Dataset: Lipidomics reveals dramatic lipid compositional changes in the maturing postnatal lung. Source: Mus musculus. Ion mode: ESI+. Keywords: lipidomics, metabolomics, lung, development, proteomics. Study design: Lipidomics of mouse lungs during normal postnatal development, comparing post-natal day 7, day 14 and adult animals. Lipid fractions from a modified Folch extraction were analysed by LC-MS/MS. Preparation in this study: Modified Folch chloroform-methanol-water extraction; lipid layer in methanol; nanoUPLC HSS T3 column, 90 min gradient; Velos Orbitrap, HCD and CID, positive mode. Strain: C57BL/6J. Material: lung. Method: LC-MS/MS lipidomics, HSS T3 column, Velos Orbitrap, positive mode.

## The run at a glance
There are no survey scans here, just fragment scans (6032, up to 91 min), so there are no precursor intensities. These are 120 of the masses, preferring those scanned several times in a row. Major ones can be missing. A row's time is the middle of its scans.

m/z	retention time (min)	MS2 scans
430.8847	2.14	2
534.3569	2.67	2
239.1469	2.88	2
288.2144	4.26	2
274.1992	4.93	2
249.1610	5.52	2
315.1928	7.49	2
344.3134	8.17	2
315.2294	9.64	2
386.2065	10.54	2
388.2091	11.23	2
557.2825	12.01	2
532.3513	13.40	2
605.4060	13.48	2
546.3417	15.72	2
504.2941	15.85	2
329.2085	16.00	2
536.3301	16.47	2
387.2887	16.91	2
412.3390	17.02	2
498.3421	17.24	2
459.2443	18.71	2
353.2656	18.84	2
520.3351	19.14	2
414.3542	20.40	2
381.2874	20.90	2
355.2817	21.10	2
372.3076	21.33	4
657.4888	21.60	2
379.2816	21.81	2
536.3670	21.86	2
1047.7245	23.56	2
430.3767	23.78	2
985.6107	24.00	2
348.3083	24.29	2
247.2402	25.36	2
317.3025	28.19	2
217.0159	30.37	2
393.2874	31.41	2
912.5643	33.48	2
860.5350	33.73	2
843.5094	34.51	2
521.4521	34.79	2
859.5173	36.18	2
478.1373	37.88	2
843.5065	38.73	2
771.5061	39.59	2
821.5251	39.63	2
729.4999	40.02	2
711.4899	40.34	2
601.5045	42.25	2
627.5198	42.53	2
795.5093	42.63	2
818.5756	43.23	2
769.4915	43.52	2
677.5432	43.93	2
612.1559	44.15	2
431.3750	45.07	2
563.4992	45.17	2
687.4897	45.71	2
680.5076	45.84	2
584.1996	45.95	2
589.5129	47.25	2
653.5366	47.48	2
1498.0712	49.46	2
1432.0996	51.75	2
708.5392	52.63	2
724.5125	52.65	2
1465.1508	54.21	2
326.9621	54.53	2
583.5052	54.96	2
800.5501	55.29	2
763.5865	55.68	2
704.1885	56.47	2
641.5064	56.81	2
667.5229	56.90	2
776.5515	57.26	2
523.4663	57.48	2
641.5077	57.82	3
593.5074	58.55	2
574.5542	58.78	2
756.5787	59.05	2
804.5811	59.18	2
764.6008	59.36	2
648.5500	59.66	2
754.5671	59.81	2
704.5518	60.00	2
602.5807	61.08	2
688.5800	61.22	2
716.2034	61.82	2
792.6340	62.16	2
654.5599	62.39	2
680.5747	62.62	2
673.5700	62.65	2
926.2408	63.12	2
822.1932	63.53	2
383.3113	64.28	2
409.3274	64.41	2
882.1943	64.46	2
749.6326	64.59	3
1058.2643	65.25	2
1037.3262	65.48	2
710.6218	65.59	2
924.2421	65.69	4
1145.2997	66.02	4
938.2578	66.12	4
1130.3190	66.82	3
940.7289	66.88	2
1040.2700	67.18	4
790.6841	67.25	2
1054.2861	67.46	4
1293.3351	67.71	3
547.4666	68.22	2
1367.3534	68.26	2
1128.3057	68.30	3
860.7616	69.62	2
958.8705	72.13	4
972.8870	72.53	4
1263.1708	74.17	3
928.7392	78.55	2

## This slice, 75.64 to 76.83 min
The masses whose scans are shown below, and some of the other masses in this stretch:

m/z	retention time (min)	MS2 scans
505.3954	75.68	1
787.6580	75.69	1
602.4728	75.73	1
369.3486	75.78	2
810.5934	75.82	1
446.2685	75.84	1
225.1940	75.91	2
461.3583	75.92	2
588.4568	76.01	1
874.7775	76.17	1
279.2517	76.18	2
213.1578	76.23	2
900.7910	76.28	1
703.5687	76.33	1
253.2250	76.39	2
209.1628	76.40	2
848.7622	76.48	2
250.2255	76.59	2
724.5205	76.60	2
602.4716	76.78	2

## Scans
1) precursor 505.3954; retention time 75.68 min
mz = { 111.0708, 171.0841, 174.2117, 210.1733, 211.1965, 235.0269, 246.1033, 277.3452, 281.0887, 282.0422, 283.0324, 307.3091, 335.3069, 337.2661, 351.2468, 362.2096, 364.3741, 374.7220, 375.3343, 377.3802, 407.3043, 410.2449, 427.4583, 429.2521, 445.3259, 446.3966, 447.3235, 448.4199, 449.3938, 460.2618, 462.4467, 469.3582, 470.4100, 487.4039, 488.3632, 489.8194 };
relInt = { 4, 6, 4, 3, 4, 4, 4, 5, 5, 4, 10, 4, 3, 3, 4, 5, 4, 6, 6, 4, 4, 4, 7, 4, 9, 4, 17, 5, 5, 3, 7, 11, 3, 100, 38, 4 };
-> Tentative composition C30H53N2O4+. A better scan would help confirm this.

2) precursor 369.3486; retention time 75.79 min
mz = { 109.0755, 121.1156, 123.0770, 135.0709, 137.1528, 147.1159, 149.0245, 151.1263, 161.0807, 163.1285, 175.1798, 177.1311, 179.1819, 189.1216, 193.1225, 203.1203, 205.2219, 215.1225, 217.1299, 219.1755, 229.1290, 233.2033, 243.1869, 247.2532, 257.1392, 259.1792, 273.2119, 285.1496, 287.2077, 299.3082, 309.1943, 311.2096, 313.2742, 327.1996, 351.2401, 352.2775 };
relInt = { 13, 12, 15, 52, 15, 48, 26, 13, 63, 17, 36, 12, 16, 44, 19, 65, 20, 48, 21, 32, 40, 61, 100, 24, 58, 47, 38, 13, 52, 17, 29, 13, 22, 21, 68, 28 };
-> Ion formula C27H45+; adduct and structure open. A better scan would help confirm this. Much of the strong signal is not assigned to this ion.

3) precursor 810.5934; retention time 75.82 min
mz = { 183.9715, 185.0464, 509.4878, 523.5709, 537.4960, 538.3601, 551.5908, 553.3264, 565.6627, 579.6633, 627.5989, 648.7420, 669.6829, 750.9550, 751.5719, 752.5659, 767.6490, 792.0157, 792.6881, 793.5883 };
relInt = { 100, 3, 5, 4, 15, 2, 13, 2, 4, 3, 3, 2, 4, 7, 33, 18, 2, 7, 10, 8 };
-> Tentative composition C46H85NO8P+. Much of the strong signal is not assigned to this ion.

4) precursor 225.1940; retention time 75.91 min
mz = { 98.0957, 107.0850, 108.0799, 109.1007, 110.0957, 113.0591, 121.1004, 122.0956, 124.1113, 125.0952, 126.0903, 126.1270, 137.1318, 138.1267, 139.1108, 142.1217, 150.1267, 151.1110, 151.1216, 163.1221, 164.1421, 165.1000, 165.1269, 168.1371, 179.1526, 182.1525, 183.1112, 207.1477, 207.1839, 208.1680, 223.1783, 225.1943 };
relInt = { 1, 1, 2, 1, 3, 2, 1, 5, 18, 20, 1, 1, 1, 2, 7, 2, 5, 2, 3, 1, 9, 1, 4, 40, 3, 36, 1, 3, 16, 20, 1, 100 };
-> C13H25N2O+; most likely C13H24N2O as [M+H]+. No structure assigned. Confidence 0.79.
Fragment ions:
- 108.0799 C7H10N+
- 110.0957 C7H12N+
- 122.0956 C8H12N+
- 124.1113 C8H14N+
- 125.0952 C8H13O+
- 138.1267 C9H16N+
- 139.1108 C9H15O+
- 142.1217 C8H16NO+
- 150.1267 C10H16N+
- 151.1110 C10H15O+
- 151.1216 C9H15N2+
- 164.1421 C11H18N+
- 165.1269 C11H17O+
- 168.1371 C10H18NO+
- 179.1526 C11H19N2+
- 182.1525 C11H20NO+
- 207.1839 C13H23N2+
- 208.1680 C13H22NO+
- 225.1943 C13H25N2O+ precursor

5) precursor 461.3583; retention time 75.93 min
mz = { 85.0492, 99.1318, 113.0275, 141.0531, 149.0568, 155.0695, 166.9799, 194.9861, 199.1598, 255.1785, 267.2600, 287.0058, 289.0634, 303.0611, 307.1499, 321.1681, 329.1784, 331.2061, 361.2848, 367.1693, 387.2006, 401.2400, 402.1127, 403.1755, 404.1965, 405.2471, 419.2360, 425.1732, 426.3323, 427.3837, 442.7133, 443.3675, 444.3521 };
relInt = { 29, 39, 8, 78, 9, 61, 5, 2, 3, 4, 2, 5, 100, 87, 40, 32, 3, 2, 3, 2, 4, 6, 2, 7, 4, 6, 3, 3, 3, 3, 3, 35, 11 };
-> Tentative composition C29H49O4+. Much of the strong signal is not assigned to this ion.

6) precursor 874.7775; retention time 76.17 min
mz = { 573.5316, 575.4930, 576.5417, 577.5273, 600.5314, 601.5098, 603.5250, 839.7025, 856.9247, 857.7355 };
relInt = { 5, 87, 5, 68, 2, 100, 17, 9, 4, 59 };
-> Ion formula C55H104NO6+; adduct and structure open.

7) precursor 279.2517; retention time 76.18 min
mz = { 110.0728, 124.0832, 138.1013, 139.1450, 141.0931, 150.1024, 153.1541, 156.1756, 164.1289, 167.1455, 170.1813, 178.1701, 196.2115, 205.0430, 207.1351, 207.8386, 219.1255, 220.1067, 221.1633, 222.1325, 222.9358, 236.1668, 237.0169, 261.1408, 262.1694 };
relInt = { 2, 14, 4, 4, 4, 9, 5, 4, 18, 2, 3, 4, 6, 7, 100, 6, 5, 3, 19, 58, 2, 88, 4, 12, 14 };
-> Tentative composition C16H31N4+. A better scan would help confirm this. Much of the strong signal is not assigned to this ion.

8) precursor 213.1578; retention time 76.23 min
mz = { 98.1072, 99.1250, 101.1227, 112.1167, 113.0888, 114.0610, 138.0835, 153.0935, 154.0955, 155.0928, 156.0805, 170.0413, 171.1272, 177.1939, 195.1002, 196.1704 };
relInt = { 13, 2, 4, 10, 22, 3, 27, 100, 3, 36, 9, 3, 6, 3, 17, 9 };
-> C11H21N2O2+; most likely C11H20N2O2 as [M+H]+. No structure assigned. Much of the strong signal is not assigned to this ion.

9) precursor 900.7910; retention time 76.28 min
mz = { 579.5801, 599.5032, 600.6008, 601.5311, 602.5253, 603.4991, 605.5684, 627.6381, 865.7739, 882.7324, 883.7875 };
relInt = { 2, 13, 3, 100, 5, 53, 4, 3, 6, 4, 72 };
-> Tentative composition C55H107NNaO6+. Another ion of the same compound would help confirm this.

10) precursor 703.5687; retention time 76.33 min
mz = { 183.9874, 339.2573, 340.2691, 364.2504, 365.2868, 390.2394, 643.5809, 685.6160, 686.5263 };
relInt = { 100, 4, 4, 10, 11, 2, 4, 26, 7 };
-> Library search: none. Ranked ion formulas (unconfirmed): C39H80N2O6P+, score 0.43.

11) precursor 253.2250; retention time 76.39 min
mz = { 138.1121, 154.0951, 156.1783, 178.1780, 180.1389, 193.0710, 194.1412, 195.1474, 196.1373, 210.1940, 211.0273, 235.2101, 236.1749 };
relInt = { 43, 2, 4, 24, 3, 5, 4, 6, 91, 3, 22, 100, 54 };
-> Ion formula C15H29N2O+; adduct and structure open. A better scan would help confirm this. Much of the strong signal is not assigned to this ion.

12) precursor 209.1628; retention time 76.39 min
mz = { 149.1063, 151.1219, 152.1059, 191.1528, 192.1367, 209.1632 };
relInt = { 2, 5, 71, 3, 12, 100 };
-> C12H21N2O+; most likely C12H20N2O as [M+H]+. No structure assigned. Confidence 0.88.
Fragment ions:
- 151.1219 C9H15N2+
- 152.1059 C9H14NO+
- 192.1367 C12H18NO+
- 209.1632 C12H21N2O+ precursor

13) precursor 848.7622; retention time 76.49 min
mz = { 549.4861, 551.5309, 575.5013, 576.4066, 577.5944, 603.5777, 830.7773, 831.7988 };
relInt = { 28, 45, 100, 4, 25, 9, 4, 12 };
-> Tentative composition C53H102NO6+.
Fragment ions:
- 549.4861 C35H65O4+
- 575.5013 C37H67O4+

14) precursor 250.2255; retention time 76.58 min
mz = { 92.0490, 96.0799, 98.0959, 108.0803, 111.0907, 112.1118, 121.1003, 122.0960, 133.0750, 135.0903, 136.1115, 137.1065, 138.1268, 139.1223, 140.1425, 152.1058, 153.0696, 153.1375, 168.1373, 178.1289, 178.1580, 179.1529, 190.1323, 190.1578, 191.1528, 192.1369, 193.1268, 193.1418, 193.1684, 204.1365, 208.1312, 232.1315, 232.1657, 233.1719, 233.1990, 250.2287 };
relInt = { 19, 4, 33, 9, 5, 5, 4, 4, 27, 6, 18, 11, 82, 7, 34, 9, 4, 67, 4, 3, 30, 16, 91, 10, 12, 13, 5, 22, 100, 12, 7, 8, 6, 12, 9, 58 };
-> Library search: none. Formula: undetermined. Precursor loses C3H9N to 191.1528. Small ions: 153.1375 C9H17N2+, 140.1425 C9H18N+, 139.1223 C8H15N2+, 138.1268 C9H16N+, 137.1065 C8H13N2+, 136.1115 C9H14N+, 135.0903 C8H11N2+, 108.0803 C7H10N+, 98.0959 C6H12N+, 92.0490 C6H6N+.

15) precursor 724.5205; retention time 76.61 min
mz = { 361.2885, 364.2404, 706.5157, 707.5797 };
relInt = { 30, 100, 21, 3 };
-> Tentative composition C41H75NO7P+. A better scan would help confirm this.

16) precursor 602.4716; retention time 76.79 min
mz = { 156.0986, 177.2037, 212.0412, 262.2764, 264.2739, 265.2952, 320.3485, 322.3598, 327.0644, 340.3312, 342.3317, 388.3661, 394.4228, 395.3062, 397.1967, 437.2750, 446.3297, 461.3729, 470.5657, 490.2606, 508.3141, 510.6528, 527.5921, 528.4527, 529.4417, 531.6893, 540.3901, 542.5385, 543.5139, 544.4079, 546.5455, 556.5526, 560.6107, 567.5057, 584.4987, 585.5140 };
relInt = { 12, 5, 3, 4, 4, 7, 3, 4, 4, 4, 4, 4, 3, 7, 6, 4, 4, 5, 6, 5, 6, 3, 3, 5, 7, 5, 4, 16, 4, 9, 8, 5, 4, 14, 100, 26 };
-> Tentative composition C37H64NO5+. A better scan would help confirm this. Much of the strong signal is not assigned to this ion.

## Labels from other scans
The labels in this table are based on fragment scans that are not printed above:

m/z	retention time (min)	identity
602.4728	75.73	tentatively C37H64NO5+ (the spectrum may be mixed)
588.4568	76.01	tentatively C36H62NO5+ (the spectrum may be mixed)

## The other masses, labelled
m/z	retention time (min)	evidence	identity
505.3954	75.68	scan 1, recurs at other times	tentatively C30H53N2O4+ (perhaps background, or a peak's tail)
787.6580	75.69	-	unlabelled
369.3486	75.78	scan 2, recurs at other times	probably C27H45+ (the spectrum may be mixed) (perhaps background, or a peak's tail)
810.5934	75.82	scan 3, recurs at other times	tentatively C46H85NO8P+ (the spectrum may be mixed) (perhaps background, or a peak's tail)
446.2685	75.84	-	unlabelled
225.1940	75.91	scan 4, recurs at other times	probably C13H24N2O [M+H]+ (perhaps background, or a peak's tail)
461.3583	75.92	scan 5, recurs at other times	tentatively C29H49O4+ (the spectrum may be mixed) (perhaps background, or a peak's tail)
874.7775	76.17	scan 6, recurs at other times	probably C55H104NO6+ (perhaps background, or a peak's tail)
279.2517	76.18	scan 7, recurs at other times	tentatively C16H31N4+ (the spectrum may be mixed) (perhaps background, or a peak's tail)
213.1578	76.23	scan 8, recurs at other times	probably C11H20N2O2 [M+H]+ (the spectrum may be mixed) (perhaps background, or a peak's tail)
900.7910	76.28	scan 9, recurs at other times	tentatively C55H107NNaO6+ (perhaps background, or a peak's tail)
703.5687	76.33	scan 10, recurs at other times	unlabelled (perhaps background, or a peak's tail)
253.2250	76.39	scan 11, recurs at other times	probably C15H29N2O+ (the spectrum may be mixed) (perhaps background, or a peak's tail)
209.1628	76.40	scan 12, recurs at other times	probably C12H20N2O [M+H]+ (perhaps background, or a peak's tail)
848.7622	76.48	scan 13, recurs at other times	tentatively C53H102NO6+ (perhaps background, or a peak's tail)
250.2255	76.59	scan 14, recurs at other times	unlabelled (perhaps background, or a peak's tail)
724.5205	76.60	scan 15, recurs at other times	tentatively C41H75NO7P+ (perhaps background, or a peak's tail)
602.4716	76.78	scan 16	tentatively C37H64NO5+ (the spectrum may be mixed)